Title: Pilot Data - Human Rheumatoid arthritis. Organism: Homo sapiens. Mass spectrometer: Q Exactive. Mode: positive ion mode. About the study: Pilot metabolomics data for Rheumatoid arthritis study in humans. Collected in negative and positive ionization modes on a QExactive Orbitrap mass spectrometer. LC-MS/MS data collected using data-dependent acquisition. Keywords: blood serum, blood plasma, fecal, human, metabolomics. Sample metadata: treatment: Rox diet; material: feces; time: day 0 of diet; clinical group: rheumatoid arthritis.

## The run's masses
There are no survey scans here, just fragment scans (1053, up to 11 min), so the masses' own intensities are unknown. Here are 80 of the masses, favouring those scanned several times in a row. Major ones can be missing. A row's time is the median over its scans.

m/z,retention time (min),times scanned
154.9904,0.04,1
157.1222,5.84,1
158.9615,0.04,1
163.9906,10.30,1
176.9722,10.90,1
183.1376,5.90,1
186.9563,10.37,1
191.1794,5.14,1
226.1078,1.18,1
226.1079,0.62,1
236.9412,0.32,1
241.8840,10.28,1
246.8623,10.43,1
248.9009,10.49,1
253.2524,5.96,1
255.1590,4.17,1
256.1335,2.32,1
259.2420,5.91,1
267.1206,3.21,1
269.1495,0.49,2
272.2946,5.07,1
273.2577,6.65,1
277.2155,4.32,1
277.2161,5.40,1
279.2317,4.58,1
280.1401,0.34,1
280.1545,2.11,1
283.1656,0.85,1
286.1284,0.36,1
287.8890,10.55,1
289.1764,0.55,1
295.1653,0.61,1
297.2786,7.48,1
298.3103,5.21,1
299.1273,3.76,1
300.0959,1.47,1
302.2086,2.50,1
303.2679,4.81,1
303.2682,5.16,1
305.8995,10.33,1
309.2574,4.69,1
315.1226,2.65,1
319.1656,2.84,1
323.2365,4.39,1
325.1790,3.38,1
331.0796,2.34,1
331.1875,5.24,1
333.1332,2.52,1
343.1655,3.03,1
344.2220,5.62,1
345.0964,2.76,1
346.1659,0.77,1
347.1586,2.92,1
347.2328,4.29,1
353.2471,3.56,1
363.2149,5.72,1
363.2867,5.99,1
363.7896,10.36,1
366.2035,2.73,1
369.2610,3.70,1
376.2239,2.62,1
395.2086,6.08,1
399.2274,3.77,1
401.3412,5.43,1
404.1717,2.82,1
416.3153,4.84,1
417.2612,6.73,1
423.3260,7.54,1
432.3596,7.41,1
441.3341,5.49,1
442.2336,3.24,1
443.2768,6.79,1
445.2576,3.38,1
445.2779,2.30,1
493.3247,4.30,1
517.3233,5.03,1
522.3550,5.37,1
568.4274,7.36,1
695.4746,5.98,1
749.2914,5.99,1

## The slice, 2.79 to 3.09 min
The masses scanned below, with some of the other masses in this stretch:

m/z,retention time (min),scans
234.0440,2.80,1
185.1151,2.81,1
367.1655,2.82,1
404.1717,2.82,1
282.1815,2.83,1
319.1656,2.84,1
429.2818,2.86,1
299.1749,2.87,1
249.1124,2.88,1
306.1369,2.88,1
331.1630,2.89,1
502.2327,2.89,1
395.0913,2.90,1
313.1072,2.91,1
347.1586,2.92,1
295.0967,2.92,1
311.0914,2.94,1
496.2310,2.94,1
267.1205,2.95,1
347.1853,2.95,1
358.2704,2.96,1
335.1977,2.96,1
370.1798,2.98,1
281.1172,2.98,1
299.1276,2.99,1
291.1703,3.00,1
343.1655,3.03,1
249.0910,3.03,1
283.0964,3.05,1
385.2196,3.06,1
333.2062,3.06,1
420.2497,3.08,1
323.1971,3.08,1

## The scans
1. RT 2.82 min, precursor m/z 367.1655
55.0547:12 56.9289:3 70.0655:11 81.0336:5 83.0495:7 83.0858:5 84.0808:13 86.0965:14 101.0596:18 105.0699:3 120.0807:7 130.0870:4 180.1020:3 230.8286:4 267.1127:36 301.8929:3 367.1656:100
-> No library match. Formula candidates: C21H23N2O4+, score 0.59. Top candidate: [M+H]+ of C21H22N2O4. Assuming C21H23N2O4+: fragment formulas: 267.1127 C16H15N2O2+, 180.1020 C10H14NO2+, 130.0870 C6H12NO2+, 120.0807 C8H10N+, 105.0699 C8H9+, 101.0596 C5H9O2+, 86.0965 C5H12N+, 84.0808 C5H10N+, 83.0858 C6H11+, 83.0495 C5H7O+, 81.0336 C5H5O+, 70.0655 C4H8N+, 55.0547 C4H7+.

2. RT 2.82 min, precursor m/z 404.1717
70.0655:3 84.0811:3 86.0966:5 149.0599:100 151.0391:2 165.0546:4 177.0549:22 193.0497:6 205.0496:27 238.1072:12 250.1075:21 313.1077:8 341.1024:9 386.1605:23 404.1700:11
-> Ion formula C21H26NO7+; adduct and structure open. (p = 0.99).
Peaks: 86.0966 = C5H12N+; 149.0599 = C9H9O2+; 177.0549 = C10H9O3+; 193.0497 = C10H9O4+; 205.0496 = C11H9O4+; 238.1072 = C12H16NO4+; 250.1075 = C13H16NO4+; 313.1077 = C18H17O5+ (loss of C3H9NO2); 341.1024 = C19H17O6+; 386.1605 = C21H24NO6+ (loss of H2O); 404.1700 = C21H26NO7+ precursor

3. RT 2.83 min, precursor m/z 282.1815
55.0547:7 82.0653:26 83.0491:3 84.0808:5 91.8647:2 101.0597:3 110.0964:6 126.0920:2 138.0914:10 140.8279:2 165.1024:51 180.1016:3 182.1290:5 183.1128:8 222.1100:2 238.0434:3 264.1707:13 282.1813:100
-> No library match. Formula candidates: C14H24N3O3+, score 0.86. Top candidate: [M+H]+ of C14H23N3O3. Assuming C14H24N3O3+: fragment formulas: 264.1707 C14H22N3O2+, 183.1128 C9H15N2O2+, 182.1290 C9H16N3O+, 180.1016 C10H14NO2+, 165.1024 C9H13N2O+, 138.0914 C8H12NO+, 126.0920 C7H12NO+, 110.0964 C7H12N+, 101.0597 C5H9O2+, 84.0808 C5H10N+, 83.0491 C5H7O+, 82.0653 C5H8N+, 55.0547 C4H7+. Neutral losses: H2O to 264.1707.

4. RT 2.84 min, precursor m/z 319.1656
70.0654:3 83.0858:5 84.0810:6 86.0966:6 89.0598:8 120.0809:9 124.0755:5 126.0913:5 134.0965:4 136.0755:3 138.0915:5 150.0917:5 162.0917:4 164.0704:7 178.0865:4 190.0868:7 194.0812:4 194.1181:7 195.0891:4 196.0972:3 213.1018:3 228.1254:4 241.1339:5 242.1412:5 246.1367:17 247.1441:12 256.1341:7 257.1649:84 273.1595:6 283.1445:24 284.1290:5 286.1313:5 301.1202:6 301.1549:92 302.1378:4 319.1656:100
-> C17H23N2O4+; most likely C17H22N2O4 as [M+H]+. No structure assigned. (p = 0.89).
Peaks: 83.0858 = C6H11+; 84.0810 = C5H10N+; 86.0966 = C5H12N+; 120.0809 = C8H10N+; 124.0755 = C7H10NO+; 126.0913 = C7H12NO+; 138.0915 = C8H12NO+; 150.0917 = C9H12NO+; 162.0917 = C10H12NO+; 164.0704 = C9H10NO2+; 178.0865 = C10H12NO2+; 190.0868 = C11H12NO2+; 194.0812 = C10H12NO3+; 194.1181 = C11H16NO2+; 241.1339 = C15H17N2O+ (loss of C2H6O3); 246.1367 = C14H18N2O2+•; 247.1441 = C14H19N2O2+ (loss of C3H4O2); 256.1341 = C16H18NO2+ (loss of CH5NO2); 257.1649 = C16H21N2O+ (loss of CH2O3); 273.1595 = C16H21N2O2+ (loss of CH2O2); 283.1445 = C17H19N2O2+ (loss of 2 H2O); 284.1290 = C17H18NO3+ (loss of H2O + NH3); 301.1549 = C17H21N2O3+ (loss of H2O); 302.1378 = C17H20NO4+ (loss of NH3); 319.1656 = C17H23N2O4+ precursor

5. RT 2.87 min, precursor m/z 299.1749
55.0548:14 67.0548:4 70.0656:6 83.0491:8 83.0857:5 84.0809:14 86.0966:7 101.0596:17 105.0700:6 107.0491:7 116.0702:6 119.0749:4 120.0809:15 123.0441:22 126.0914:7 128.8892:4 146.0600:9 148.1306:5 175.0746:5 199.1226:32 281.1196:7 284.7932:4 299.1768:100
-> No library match. Formula candidates: C18H23N2O2+, score 0.57. Top candidate: [M+H]+ of C18H22N2O2. Assuming C18H23N2O2+: fragment formulas: 199.1226 C13H15N2+, 175.0746 C11H11O2+, 146.0600 C9H8NO+, 126.0914 C7H12NO+, 123.0441 C7H7O2+, 120.0809 C8H10N+, 116.0702 C5H10NO2+, 107.0491 C7H7O+, 105.0700 C8H9+, 101.0596 C5H9O2+, 86.0966 C5H12N+, 84.0809 C5H10N+, 83.0857 C6H11+, 83.0491 C5H7O+, 70.0656 C4H8N+, 67.0548 C5H7+, 55.0548 C4H7+.

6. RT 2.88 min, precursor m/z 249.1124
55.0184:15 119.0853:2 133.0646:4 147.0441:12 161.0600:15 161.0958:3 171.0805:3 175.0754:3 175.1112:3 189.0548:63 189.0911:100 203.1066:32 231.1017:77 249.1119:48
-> Ion formula C14H17O4+; adduct and structure open. (p = 1.00).
Peaks: 55.0184 = C3H3O+; 133.0646 = C9H9O+; 147.0441 = C9H7O2+; 161.0600 = C10H9O2+ (loss of C4H8O2); 189.0548 = C11H9O3+ (loss of C3H8O); 189.0911 = C12H13O2+ (loss of C2H4O2); 203.1066 = C13H15O2+ (loss of CH2O2); 231.1017 = C14H15O3+ (loss of H2O); 249.1119 = C14H17O4+ precursor

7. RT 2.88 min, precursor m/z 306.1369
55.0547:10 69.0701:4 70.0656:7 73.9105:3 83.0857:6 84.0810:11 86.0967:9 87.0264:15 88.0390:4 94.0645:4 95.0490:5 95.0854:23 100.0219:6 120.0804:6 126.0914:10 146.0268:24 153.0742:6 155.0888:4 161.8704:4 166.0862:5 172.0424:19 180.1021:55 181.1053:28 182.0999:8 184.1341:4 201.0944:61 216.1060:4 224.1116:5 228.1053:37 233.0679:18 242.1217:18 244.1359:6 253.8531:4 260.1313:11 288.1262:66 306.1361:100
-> C13H24NO5S+; most likely C13H23NO5S as [M+H]+. No structure assigned. (p = 0.95). Class: Carboxylic acids and derivatives.
Peaks: 55.0547 = C4H7+; 69.0701 = C5H9+; 70.0656 = C4H8N+; 83.0857 = C6H11+; 84.0810 = C5H10N+; 86.0967 = C5H12N+; 87.0264 = C4H7S+; 88.0390 = C3H6NO2+; 94.0645 = C6H8N+; 95.0490 = C6H7O+; 95.0854 = C7H11+; 100.0219 = C4H6NS+; 120.0804 = C8H10N+; 126.0914 = C7H12NO+; 146.0268 = C5H8NO2S+; 153.0742 = C9H13S+; 155.0888 = C9H15S+; 166.0862 = C9H12NO2+; 172.0424 = C7H10NO2S+; 180.1021 = C10H14NO2+; 181.1053 = C11H17S+; 182.0999 = C10H16NS+; 184.1341 = C10H18NO2+; 201.0944 = C10H17O2S+; 216.1060 = C10H18NO2S+ (loss of C3H6O3); 228.1053 = C11H18NO2S+ (loss of C2H6O3); 242.1217 = C12H20NO2S+ (loss of CH2O2 + H2O); 244.1359 = C12H22NO2S+ (loss of CH2O3); 260.1313 = C12H22NO3S+ (loss of CH2O2); 288.1262 = C13H22NO4S+ (loss of H2O); 306.1361 = C13H24NO5S+ precursor

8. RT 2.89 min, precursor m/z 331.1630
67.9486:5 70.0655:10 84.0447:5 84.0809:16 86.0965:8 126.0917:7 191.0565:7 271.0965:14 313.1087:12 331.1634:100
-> Ion formula C16H24N2NaO4+; adduct and structure open. This ion alone may not settle the call. (p = 0.94).
Peaks: 70.0655 = C4H8N+; 84.0447 = C4H6NO+; 84.0809 = C5H10N+; 86.0965 = C5H12N+; 126.0917 = C7H12NO+; 331.1634 = C16H24N2NaO4+ precursor

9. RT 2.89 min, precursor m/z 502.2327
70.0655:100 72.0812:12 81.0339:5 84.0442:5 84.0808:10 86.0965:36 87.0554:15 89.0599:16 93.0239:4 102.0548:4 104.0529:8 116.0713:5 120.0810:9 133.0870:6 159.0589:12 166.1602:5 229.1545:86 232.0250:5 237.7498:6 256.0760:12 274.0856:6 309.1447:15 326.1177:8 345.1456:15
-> C21H36N5O7S+; most likely C21H35N5O7S as [M+H]+. No structure assigned. (p = 0.90). Class: Polypeptides.
Peaks: 70.0655 = C4H8N+; 72.0812 = C4H10N+; 81.0339 = C5H5O+; 84.0442 = C4H6NO+; 84.0808 = C5H10N+; 86.0965 = C5H12N+; 87.0554 = C3H7N2O+; 89.0599 = C4H9O2+; 102.0548 = C4H8NO2+; 104.0529 = C4H10NS+; 116.0713 = C5H10NO2+; 120.0810 = C8H10N+; 159.0589 = C6H11N2OS+; 229.1545 = C11H21N2O3+; 309.1447 = C15H21N2O5+; 326.1177 = C14H20N3O4S+; 345.1456 = C18H21N2O5+

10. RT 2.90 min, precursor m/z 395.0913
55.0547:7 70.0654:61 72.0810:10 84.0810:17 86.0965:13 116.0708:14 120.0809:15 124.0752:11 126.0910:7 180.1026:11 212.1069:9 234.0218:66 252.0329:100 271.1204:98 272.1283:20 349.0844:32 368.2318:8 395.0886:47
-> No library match. Formula candidates: C17H19N2O7S+, score 0.42; C19H21Cl2N2O3+, score 0.11. Fragments with one fitting formula: 126.0910 C7H12NO+, 120.0809 C8H10N+, 116.0708 C5H10NO2+, 86.0965 C5H12N+, 84.0810 C5H10N+, 72.0810 C4H10N+, 70.0654 C4H8N+, 55.0547 C4H7+. Often a marker: 84.0810 (lysine or pipecolate immonium), 70.0654 (proline immonium); isomers are possible.

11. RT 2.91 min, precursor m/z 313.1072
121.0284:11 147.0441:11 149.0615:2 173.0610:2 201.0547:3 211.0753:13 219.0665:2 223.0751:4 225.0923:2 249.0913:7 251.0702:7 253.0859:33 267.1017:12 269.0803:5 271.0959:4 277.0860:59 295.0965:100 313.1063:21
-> Ion formula C18H17O5+; adduct and structure open. (p = 1.00).
Peaks: 121.0284 = C7H5O2+; 147.0441 = C9H7O2+; 211.0753 = C14H11O2+; 249.0913 = C17H13O2+ (loss of CH2O2 + H2O); 251.0702 = C16H11O3+ (loss of C2H6O2); 253.0859 = C16H13O3+ (loss of C2H4O2); 267.1017 = C17H15O3+ (loss of CH2O2); 269.0803 = C16H13O4+ (loss of C2H4O); 277.0860 = C18H13O3+ (loss of 2 H2O); 295.0965 = C18H15O4+ (loss of H2O); 313.1063 = C18H17O5+ precursor

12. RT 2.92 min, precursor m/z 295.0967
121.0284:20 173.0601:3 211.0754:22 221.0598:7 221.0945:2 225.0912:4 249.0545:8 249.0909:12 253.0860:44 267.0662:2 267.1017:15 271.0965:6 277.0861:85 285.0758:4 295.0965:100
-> Ion formula C18H15O4+; adduct and structure open. (p = 1.00).
Peaks: 121.0284 = C7H5O2+; 211.0754 = C14H11O2+ (loss of C4H4O2); 221.0598 = C15H9O2+ (loss of C3H6O2); 225.0912 = C15H13O2+ (loss of C3H2O2); 249.0545 = C16H9O3+ (loss of C2H6O); 249.0909 = C17H13O2+ (loss of CH2O2); 253.0860 = C16H13O3+ (loss of C2H2O); 267.1017 = C17H15O3+ (loss of CO); 277.0861 = C18H13O3+ (loss of H2O); 295.0965 = C18H15O4+ precursor

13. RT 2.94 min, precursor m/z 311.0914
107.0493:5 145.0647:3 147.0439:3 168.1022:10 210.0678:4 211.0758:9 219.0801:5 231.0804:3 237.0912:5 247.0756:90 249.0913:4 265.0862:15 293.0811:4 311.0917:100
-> C18H15O5+; most likely C18H14O5 as [M+H]+. No structure assigned. (p = 0.96).
Peaks: 107.0493 = C7H7O+; 211.0758 = C14H11O2+; 219.0801 = C16H11O+ (loss of C2H4O4); 237.0912 = C16H13O2+ (loss of C2H2O3); 247.0756 = C17H11O2+ (loss of CH2O2 + H2O); 265.0862 = C17H13O3+ (loss of CH2O2); 293.0811 = C18H13O4+ (loss of H2O); 311.0917 = C18H15O5+ precursor

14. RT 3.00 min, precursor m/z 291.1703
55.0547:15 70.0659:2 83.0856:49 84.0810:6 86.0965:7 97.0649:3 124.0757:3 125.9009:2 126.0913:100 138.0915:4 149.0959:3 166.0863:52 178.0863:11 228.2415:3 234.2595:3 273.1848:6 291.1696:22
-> Ion formula probably C16H23N2O3+. (p = 0.68).
Peaks: 55.0547 = C4H7+; 83.0856 = C6H11+; 84.0810 = C5H10N+; 86.0965 = C5H12N+; 126.0913 = C7H12NO+; 166.0863 = C9H12NO2+; 178.0863 = C10H12NO2+; 291.1696 = C16H23N2O3+ precursor

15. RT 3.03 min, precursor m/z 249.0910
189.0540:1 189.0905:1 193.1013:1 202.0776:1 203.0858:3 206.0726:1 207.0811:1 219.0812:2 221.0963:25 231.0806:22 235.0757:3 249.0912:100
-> C17H13O2+; most likely C17H12O2 as [M+H]+. No structure assigned. (p = 0.90).
Possible structures for C17H12O2 [M+H]+ (probability): 16,17-dihydro-15H-cyclopenta[a]phenanthrene-3,4-dione, O=C1C=Cc2c(ccc3c4c(ccc23)CCC4)C1=O, p=21%; 2,6-dihydro-1H-cyclopenta[a]phenanthrene-3,17-dione, O=C1C=C2CC=c3c4c(ccc3=C2CC1)C(=O)C=C4, p=4%; other, p=75%
Peaks: 193.1013 = C15H13+ (loss of C2O2); 203.0858 = C16H11+ (loss of CH2O2); 219.0812 = C16H11O+ (loss of CH2O); 221.0963 = C16H13O+ (loss of CO); 231.0806 = C17H11O+ (loss of H2O); 235.0757 = C16H11O2+ (loss of CH2); 249.0912 = C17H13O2+ precursor

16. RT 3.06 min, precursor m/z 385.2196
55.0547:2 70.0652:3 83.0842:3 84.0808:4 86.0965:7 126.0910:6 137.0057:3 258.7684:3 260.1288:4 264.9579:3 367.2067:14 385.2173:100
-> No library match. No confident formula. Fragments with one fitting formula: 86.0965 C5H12N+, 84.0808 C5H10N+, 70.0652 C4H8N+, 55.0547 C4H7+. Often a marker: 86.0965 (leucine or isoleucine immonium), 84.0808 (lysine or pipecolate immonium), 70.0652 (proline immonium); isomers are possible.

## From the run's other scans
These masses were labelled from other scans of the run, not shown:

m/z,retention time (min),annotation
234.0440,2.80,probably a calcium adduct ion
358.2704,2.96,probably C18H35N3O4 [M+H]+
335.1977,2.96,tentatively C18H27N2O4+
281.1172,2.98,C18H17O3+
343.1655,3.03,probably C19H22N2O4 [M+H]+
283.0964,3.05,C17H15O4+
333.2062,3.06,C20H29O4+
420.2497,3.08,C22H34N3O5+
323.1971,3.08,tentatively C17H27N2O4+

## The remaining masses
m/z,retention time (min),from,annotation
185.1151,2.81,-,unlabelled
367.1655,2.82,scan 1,unlabelled
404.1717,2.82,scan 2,C21H26NO7+
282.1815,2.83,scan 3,unlabelled
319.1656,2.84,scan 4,probably C17H22N2O4 [M+H]+
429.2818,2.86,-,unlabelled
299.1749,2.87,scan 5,unlabelled
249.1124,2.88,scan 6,C14H17O4+
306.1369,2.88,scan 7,probably C13H23NO5S [M+H]+
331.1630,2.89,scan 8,probably C16H24N2NaO4+
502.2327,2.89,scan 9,probably C21H35N5O7S [M+H]+
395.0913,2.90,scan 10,unlabelled
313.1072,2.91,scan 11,C18H17O5+
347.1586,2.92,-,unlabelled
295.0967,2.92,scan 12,C18H15O4+
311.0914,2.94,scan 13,probably C18H14O5 [M+H]+
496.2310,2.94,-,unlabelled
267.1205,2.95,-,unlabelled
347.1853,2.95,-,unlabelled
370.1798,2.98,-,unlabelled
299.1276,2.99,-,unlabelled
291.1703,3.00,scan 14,tentatively C16H23N2O3+
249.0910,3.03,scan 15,probably C17H12O2 [M+H]+
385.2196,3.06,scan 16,unlabelled